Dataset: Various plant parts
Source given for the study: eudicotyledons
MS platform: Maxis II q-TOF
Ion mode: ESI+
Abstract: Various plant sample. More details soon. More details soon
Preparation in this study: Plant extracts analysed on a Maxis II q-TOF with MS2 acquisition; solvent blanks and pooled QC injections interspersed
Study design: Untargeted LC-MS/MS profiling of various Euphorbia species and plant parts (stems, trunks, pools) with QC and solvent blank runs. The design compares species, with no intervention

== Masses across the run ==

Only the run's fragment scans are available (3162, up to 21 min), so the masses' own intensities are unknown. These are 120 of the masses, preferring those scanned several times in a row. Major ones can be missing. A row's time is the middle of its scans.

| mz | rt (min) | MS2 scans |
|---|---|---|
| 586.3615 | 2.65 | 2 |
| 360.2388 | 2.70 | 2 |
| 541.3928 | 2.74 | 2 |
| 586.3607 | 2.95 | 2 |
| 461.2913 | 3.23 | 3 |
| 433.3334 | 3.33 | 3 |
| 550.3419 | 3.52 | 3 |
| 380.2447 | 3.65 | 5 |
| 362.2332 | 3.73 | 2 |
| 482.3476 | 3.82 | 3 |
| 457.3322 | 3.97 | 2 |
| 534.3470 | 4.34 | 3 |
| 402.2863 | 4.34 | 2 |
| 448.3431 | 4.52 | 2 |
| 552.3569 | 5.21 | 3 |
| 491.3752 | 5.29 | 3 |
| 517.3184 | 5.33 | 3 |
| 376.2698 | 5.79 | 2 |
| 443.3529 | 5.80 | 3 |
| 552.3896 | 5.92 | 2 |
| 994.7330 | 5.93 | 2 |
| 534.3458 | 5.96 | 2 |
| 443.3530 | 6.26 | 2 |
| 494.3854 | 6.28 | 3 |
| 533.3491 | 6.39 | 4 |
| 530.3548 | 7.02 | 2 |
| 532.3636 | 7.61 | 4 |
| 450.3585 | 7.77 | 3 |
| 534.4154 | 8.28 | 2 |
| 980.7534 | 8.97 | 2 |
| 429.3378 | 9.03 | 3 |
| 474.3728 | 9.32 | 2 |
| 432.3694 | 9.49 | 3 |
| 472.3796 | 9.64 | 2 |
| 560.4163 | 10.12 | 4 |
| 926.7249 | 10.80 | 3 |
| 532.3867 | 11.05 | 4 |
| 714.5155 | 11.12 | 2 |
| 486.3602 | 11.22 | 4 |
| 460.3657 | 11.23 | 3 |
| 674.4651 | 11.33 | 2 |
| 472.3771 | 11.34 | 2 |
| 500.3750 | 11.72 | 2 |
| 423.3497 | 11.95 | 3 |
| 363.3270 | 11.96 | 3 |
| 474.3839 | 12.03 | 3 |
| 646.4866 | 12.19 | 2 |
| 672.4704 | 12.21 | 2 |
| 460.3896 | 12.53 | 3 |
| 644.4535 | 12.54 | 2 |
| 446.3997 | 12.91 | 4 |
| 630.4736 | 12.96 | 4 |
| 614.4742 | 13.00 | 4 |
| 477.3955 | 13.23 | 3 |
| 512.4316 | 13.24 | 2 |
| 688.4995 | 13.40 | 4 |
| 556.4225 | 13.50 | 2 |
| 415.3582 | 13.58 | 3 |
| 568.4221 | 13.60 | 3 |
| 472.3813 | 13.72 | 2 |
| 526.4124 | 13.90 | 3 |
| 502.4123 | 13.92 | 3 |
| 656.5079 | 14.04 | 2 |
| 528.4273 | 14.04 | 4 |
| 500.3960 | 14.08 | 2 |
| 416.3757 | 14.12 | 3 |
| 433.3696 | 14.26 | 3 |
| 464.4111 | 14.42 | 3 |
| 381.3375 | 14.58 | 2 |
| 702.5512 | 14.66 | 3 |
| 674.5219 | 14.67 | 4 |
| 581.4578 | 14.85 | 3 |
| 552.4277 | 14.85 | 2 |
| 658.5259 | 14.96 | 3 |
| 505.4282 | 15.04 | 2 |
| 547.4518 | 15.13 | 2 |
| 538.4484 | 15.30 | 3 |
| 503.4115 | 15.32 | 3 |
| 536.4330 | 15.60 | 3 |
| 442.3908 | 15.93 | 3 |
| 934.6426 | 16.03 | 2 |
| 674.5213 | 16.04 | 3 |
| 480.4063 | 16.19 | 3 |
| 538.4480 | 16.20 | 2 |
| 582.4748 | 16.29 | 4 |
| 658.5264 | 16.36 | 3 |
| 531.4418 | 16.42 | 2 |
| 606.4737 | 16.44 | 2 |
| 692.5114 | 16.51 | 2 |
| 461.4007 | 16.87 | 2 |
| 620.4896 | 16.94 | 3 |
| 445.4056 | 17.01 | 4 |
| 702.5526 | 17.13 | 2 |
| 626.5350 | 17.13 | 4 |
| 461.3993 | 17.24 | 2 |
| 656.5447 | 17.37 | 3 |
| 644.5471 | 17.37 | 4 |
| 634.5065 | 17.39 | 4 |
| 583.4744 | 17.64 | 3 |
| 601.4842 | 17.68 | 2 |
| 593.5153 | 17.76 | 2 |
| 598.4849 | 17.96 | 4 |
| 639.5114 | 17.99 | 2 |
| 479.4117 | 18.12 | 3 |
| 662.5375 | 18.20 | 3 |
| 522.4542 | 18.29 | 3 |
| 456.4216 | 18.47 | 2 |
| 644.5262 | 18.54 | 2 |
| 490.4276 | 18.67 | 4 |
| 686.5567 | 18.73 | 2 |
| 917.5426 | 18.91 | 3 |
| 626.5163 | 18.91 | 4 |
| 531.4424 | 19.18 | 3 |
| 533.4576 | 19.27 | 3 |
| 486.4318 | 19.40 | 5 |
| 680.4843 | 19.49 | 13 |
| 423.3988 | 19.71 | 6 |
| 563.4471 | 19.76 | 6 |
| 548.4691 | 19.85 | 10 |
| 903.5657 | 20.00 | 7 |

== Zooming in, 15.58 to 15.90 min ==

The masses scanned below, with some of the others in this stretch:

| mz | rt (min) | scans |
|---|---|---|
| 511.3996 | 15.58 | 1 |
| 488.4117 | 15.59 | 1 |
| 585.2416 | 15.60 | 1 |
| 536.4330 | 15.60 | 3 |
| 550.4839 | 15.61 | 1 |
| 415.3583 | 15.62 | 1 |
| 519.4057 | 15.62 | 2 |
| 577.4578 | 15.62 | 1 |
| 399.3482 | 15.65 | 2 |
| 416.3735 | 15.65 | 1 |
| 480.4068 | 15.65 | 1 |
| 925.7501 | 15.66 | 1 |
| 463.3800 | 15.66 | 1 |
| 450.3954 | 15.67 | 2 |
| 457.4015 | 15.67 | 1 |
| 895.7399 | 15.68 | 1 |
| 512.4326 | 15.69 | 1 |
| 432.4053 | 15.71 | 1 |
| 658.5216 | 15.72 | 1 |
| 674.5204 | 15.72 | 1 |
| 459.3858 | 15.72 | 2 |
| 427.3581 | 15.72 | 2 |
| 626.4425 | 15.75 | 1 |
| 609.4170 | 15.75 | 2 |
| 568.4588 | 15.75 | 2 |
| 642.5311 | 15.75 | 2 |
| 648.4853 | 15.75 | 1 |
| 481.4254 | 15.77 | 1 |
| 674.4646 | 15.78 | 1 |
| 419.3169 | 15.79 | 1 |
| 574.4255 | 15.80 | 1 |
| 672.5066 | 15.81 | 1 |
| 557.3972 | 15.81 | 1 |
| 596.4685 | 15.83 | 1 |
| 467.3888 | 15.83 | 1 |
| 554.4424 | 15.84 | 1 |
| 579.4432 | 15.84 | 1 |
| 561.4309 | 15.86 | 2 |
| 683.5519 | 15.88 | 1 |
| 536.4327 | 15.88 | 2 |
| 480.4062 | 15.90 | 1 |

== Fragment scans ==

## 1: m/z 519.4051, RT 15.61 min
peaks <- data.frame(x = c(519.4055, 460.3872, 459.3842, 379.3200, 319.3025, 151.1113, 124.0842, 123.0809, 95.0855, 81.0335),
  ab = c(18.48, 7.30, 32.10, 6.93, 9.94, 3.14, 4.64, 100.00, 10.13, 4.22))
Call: Peaks explained: 459.3842 C30H51O3+, 379.3200 C24H43O3+, 319.3025 C22H39O+, 123.0809 C8H11O+, 95.0855 C7H11+, 81.0335 C5H5O+. Ion C32H55O5+, likely [M+H]+ of C32H54O5; structure open.

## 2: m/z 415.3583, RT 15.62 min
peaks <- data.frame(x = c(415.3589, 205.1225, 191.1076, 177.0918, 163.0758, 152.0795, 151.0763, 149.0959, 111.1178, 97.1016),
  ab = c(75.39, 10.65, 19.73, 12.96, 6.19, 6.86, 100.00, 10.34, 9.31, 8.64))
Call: Assigned product ions: 191.1076 C12H15O2+, 151.0763 C9H11O2+. Ion formula C28H47O2+; adduct and structure open.

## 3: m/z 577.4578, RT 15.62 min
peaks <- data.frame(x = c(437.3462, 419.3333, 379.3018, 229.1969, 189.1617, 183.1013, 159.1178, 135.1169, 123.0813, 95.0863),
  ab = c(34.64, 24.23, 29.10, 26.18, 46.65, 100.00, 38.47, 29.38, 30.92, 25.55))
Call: Ion formula C34H61N2O5+; adduct and structure open. This ion alone may not settle the call.

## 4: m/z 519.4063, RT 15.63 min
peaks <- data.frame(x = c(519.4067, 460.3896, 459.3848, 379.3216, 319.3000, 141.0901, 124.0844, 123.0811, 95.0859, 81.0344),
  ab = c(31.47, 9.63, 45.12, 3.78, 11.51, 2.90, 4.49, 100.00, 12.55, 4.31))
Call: Ion C32H55O5+, likely [M+H]+ of C32H54O5; structure open.

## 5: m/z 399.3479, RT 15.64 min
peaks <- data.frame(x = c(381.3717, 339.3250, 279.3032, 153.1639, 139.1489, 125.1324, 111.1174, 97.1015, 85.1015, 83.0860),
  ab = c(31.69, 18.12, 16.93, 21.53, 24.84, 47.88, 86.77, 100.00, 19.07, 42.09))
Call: Fragment formulas: 111.1174 C8H15+, 97.1015 C7H13+. Ion C24H47O4+, likely [M+H]+ of C24H46O4; structure open.

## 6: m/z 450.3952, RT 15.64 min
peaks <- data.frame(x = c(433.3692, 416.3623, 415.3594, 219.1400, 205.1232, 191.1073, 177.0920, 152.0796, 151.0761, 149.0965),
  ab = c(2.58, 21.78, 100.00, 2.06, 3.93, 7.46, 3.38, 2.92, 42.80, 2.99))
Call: Ion C28H52NO3+, likely [M+NH4]+ of C28H48O3; structure open. Likely class: Prenol lipids.

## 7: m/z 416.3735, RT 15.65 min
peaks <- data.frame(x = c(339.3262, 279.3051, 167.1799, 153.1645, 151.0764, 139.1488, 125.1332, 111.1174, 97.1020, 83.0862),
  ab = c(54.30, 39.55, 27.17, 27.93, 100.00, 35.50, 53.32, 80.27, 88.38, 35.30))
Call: Elutes with scan 5, and together they fit one molecule, C24H46O4, as [M+H]+ there and [M+NH4]+ here. So this ion is probably C24H50NO4+.

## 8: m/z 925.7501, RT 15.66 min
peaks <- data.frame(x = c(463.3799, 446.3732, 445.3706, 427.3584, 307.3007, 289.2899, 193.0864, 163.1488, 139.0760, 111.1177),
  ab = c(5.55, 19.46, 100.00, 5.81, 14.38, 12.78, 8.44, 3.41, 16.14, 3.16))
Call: Fragment formulas: 445.3706 C29H49O3+, 427.3584 C29H47O2+, 307.3007 C21H39O+, 289.2899 C21H37+, 193.0864 C11H13O3+, 139.0760 C8H11O2+. Ion formula C58H101O8+; adduct and structure open.

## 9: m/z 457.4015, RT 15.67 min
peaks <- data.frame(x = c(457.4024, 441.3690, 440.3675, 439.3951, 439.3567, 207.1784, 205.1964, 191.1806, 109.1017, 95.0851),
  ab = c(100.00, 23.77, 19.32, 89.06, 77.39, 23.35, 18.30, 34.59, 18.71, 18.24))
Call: Fragments: 439.3951 C31H51O+, 205.1964 C15H25+, 191.1806 C14H23+, 109.1017 C8H13+. Ion C31H53O2+, likely [M+H]+ of C31H52O2; structure open. Likely class: Prenol lipids.

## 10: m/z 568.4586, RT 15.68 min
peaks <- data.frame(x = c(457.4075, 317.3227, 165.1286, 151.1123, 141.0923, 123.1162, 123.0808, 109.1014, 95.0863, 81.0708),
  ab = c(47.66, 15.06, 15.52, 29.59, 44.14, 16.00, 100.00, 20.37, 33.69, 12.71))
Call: Assigned ions: 457.4075 C31H53O2+, 141.0923 C8H13O2+, 123.0808 C8H11O+, 95.0863 C7H11+. Best ion formula, uncertain: C33H62NO6+.

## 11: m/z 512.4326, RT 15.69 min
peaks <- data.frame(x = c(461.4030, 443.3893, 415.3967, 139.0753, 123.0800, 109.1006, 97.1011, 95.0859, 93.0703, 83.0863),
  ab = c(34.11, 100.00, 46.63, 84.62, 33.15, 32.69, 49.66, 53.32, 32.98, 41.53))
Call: Assigned ions: 139.0753 C8H11O2+, 95.0859 C7H11+. Level 4: C30H57NO5 | [M+H]+.

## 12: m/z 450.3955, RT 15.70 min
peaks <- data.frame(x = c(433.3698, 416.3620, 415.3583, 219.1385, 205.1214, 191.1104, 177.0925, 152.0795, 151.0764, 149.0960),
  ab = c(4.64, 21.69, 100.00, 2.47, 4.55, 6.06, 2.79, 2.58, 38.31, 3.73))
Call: Peaks explained: 433.3698 C28H49O3+, 415.3583 C28H47O2+, 151.0764 C9H11O2+. Ion C28H52NO3+, likely [M+NH4]+ of C28H48O3; structure open.

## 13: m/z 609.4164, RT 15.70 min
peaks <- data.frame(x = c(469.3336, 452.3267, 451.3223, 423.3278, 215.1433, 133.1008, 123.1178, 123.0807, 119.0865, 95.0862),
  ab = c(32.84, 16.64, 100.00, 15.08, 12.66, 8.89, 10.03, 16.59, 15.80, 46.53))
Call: Assigned ions: 469.3336 C30H45O4+, 451.3223 C30H43O3+, 423.3278 C29H43O2+, 123.0807 C8H11O+, 119.0865 C9H11+, 95.0862 C7H11+. Ion C38H57O6+, likely [M+H]+ of C38H56O6; structure open.

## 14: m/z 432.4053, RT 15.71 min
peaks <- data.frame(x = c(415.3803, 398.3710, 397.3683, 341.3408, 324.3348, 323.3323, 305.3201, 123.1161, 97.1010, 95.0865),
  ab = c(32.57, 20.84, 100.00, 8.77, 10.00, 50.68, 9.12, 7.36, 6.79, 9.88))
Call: Assigned product ions: 415.3803 C25H51O4+, 397.3683 C25H49O3+, 341.3408 C22H45O2+, 323.3323 C22H43O+, 305.3201 C22H41+, 95.0865 C7H11+. A weak lead: MG 22:0, C25H50O4, [M+NH4]+.

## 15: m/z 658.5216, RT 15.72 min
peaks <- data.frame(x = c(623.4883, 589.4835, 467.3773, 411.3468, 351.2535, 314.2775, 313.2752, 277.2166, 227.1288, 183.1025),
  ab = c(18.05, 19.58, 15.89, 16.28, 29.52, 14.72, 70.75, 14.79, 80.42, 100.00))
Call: Neutral losses: H2O + NH3 to 623.4883.

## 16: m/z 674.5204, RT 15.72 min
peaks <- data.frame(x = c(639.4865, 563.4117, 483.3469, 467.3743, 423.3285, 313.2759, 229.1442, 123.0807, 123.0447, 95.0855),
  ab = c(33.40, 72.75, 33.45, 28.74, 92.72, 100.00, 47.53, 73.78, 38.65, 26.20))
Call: Neutral losses: H2O + NH3 to 639.4865. Fragments with one fitting formula: 95.0855 C7H11+.

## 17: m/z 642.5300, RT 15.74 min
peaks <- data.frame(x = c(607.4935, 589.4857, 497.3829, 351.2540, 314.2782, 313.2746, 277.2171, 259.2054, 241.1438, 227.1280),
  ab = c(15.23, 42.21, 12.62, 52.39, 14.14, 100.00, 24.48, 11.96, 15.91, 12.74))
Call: Best ion formula, uncertain: C37H72NO7+. This scan alone may not settle the call.

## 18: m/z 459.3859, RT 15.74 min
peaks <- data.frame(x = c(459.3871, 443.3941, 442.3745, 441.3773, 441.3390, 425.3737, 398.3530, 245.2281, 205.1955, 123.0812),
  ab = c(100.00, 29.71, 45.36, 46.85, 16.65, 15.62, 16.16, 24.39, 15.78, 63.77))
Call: Fragment formulas: 441.3773 C30H49O2+, 123.0812 C8H11O+. Best ion formula, uncertain: C30H51O3+.

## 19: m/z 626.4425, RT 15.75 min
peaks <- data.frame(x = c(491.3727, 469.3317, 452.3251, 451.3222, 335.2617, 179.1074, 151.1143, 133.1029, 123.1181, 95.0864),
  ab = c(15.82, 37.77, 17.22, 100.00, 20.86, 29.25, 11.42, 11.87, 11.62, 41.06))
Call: Appears at about the same time as scan 13, and together they fit one molecule, C38H56O6, as [M+H]+ there and [M+NH4]+ here. The ion is then C38H60NO6+.

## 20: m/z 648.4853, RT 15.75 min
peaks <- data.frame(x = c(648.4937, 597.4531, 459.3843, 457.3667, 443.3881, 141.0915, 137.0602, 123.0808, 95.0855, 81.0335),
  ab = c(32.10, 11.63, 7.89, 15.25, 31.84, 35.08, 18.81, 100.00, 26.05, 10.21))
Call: Candidate ion formulas, none certain: C38H66NO7+, score 0.67. The first would be C38H65NO7 as [M+H]+. If C38H66NO7+: fragments: 457.3667 C30H49O3+, 443.3881 C30H51O2+, 141.0915 C8H13O2+, 137.0602 C8H9O2+, 123.0808 C8H11O+, 95.0855 C7H11+.

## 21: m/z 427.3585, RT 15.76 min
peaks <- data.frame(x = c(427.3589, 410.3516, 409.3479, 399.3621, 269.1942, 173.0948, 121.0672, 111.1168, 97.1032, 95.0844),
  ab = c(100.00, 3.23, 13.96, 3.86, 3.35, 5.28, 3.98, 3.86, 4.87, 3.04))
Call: Ion formula C29H47O2+; adduct and structure open. This scan alone may not settle the call.

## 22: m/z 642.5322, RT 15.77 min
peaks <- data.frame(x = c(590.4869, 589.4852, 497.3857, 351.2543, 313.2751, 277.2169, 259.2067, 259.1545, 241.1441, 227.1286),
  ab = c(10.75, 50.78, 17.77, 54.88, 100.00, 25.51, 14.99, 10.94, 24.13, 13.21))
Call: Ion C37H72NO7+, likely [M+NH4]+ of C37H68O7; structure open. This scan alone may not settle the call.

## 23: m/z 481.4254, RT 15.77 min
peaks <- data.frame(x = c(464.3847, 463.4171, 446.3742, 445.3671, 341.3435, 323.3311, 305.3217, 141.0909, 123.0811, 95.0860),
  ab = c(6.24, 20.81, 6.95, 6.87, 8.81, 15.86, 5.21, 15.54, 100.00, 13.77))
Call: Best ion formula, uncertain: C30H57O4+. This ion alone may not settle the call.

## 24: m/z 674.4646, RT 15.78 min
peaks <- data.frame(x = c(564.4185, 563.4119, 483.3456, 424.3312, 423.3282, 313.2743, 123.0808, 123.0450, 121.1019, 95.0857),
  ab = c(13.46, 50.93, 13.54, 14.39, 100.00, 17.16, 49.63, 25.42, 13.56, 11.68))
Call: Candidate ion formulas, none certain: C39H64NO8+, score 0.60. If C39H64NO8+: assigned product ions: 563.4119 C37H55O4+, 423.3282 C29H43O2+.

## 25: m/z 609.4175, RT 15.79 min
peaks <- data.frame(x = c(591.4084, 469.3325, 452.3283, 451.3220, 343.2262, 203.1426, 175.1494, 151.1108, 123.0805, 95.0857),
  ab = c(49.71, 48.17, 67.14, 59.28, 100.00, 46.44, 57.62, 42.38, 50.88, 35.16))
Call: Assigned ions: 451.3220 C30H43O3+, 343.2262 C22H31O3+, 123.0805 C8H11O+. Ion C38H57O6+, likely [M+H]+ of C38H56O6; structure open.

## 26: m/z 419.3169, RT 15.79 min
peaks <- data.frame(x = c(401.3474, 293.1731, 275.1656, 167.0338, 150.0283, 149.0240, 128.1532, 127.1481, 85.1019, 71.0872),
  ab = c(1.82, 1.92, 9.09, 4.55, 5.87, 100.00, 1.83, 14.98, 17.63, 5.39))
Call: Assigned ions: 275.1656 C17H23O3+, 167.0338 C8H7O4+, 149.0240 C8H5O3+, 127.1481 C9H19+, 85.1019 C6H13+. Tentatively Diisononyl phthalate, CC(C)CCCCCCOC(=O)c1ccccc1C(=O)OCCCCCCC(C)C or a related isomer (C26H42O4, [M+H]+).

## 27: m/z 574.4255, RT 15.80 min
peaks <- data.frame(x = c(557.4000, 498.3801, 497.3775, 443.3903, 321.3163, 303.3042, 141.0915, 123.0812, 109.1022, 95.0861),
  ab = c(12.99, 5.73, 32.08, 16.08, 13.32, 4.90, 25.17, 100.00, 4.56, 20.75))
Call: Candidate ion formulas, none certain: C31H61NO6P+, score 0.33; C33H56N3O5+, score 0.20. Neutral losses: NH3 to 557.4000. Fragments with one fitting formula: 95.0861 C7H11+.

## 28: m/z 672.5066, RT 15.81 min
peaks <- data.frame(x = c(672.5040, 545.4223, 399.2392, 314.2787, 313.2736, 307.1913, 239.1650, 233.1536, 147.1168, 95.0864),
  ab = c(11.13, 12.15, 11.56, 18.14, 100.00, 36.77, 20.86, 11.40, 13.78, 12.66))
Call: Candidate ion formulas, none certain: C37H70NO9+, score 0.54. If C37H70NO9+: assigned product ions: 313.2736 C19H37O3+, 307.1913 C18H27O4+, 239.1650 C14H23O3+.

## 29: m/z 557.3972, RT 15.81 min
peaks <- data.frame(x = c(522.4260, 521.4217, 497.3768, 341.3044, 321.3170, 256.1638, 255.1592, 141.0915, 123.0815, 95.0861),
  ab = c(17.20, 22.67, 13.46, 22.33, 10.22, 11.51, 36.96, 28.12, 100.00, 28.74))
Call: Neutral losses: HCl to 521.4217, C2H4O2 to 497.3768. Fragments with one fitting formula: 123.0815 C8H11O+, 95.0861 C7H11+.

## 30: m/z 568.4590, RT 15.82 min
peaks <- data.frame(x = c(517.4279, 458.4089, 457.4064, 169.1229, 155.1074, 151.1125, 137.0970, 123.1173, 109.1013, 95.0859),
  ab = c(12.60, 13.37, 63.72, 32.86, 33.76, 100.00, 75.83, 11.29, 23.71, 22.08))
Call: Assigned ions: 151.1125 C10H15O+, 137.0970 C9H13O+. Best ion formula, uncertain: C33H62NO6+.

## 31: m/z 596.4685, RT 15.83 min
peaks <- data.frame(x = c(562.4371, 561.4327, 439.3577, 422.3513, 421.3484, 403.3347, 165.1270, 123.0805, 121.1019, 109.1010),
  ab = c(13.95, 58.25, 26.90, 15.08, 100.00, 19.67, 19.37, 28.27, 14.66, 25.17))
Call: Neutral losses: H2O + NH3 to 561.4327. Fragments with one fitting formula: 109.1010 C8H13+.

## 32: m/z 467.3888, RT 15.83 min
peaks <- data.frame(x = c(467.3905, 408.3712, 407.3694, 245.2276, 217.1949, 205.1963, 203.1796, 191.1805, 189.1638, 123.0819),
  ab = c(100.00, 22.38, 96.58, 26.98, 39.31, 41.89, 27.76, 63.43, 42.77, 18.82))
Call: Fragments: 407.3694 C30H47+, 217.1949 C16H25+, 205.1963 C15H25+, 203.1796 C15H23+, 191.1805 C14H23+, 189.1638 C14H21+. Ion formula C32H51O2+; adduct and structure open.

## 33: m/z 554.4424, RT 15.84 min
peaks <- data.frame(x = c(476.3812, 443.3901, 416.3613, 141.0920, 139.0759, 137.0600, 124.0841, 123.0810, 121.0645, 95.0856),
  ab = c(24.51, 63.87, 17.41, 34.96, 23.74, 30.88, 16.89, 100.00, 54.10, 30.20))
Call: Peaks explained: 443.3901 C30H51O2+, 141.0920 C8H13O2+, 137.0600 C8H9O2+, 123.0810 C8H11O+, 121.0645 C8H9O+, 95.0856 C7H11+. Best ion formula, uncertain: C32H60NO6+.

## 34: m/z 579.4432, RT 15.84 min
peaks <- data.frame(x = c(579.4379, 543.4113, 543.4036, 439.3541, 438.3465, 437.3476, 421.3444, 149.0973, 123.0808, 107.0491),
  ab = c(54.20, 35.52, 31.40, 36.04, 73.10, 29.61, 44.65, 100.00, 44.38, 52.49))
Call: Fragments with one fitting formula: 149.0973 C10H13O+.

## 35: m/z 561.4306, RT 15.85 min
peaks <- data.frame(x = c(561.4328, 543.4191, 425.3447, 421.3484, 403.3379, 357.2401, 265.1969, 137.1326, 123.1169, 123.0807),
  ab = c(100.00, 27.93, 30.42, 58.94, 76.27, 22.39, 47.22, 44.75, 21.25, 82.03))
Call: Neutral losses: H2O to 543.4191. Fragments with one fitting formula: 137.1326 C10H17+.

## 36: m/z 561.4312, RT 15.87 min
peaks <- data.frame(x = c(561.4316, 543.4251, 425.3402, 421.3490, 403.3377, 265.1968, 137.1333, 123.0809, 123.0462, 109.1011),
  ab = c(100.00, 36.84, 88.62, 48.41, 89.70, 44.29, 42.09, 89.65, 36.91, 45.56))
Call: Fragments with one fitting formula: 137.1333 C10H17+, 109.1011 C8H13+.

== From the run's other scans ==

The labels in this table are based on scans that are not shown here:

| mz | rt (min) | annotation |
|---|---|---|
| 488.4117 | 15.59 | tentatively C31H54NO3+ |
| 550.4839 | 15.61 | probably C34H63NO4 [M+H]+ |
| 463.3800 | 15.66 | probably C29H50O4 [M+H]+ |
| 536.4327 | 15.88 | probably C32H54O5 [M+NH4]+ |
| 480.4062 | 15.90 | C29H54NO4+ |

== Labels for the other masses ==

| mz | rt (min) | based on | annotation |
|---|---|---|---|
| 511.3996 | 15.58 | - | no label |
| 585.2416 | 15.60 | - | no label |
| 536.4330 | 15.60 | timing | probably [M+NH4]+ of the molecule that gives 519.4057 (C32H54O5) |
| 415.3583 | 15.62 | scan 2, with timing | probably [M+H-H2O]+ of the molecule that gives 450.3954 (C28H48O3), in a PEG-type series, so probably a contaminant |
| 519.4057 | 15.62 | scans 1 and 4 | probably C32H54O5 [M+H]+ |
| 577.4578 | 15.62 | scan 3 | probably C34H61N2O5+ |
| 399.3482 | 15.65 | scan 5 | probably C24H46O4 [M+H]+ |
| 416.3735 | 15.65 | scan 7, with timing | probably [M+NH4]+ of the molecule that gives 399.3482 (C24H46O4) |
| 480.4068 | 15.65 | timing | probably [M+NH4]+ of the molecule that gives 463.3800 (C29H50O4) |
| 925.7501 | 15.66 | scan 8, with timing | probably [2M+H]+ of the molecule that gives 463.3800 (C29H50O4) |
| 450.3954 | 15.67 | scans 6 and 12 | probably C28H48O3 [M+NH4]+, in a PEG-type series, so probably a contaminant |
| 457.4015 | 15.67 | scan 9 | probably C31H52O2 [M+H]+ |
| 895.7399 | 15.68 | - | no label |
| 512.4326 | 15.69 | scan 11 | probably C30H57NO5 [M+H]+ |
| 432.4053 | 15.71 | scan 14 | tentatively MG 22:0, C25H50O4 [M+NH4]+ |
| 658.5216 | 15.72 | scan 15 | no label |
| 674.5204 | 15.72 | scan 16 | no label |
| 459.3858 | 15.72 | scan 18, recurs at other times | tentatively C30H51O3+ (perhaps background, or a peak's tail) |
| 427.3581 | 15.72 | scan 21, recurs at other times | probably C29H47O2+ (perhaps background, or a peak's tail) |
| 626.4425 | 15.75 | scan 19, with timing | probably [M+NH4]+ of the molecule that gives 609.4170 (C38H56O6) |
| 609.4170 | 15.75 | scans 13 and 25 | probably C38H56O6 [M+H]+ |
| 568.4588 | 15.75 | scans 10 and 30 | tentatively C33H62NO6+ |
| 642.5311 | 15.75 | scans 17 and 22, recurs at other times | probably C37H68O7 [M+NH4]+ (perhaps background, or a peak's tail) |
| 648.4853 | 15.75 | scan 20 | no label |
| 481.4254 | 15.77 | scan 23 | tentatively C30H57O4+ |
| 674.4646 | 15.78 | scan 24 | no label |
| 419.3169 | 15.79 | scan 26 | tentatively Diisononyl phthalate or an isomer, C26H42O4 [M+H]+, usually a lab contaminant |
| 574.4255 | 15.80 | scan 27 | no label |
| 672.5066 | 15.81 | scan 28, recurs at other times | no label (perhaps background, or a peak's tail) |
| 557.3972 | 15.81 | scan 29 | no label |
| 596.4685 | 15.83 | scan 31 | no label |
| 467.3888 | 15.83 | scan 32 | C32H51O2+ |
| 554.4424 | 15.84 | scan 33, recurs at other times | tentatively C32H60NO6+ (perhaps background, or a peak's tail) |
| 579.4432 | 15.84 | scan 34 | no label |
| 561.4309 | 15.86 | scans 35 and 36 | no label |
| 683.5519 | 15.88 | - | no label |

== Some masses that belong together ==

- At 15.62 min, 2 masses probably come from one molecule, C32H54O5: 519.4057 [M+H]+ and 536.4330 [M+NH4]+.
- At 15.65 min, 2 masses probably come from one molecule, C24H46O4: 399.3482 [M+H]+ and 416.3735 [M+NH4]+.
- At 15.66 min, 3 masses probably come from one molecule, C29H50O4: 463.3800 [M+H]+, 480.4068 [M+NH4]+ and 925.7501 [2M+H]+.
- At 15.67 min, 2 masses probably come from one molecule, C28H48O3, in a PEG-type series, so probably a contaminant: 450.3954 [M+NH4]+ and 415.3583 [M+H-H2O]+.
- At 15.75 min, 2 masses probably come from one molecule, C38H56O6: 609.4170 [M+H]+ and 626.4425 [M+NH4]+.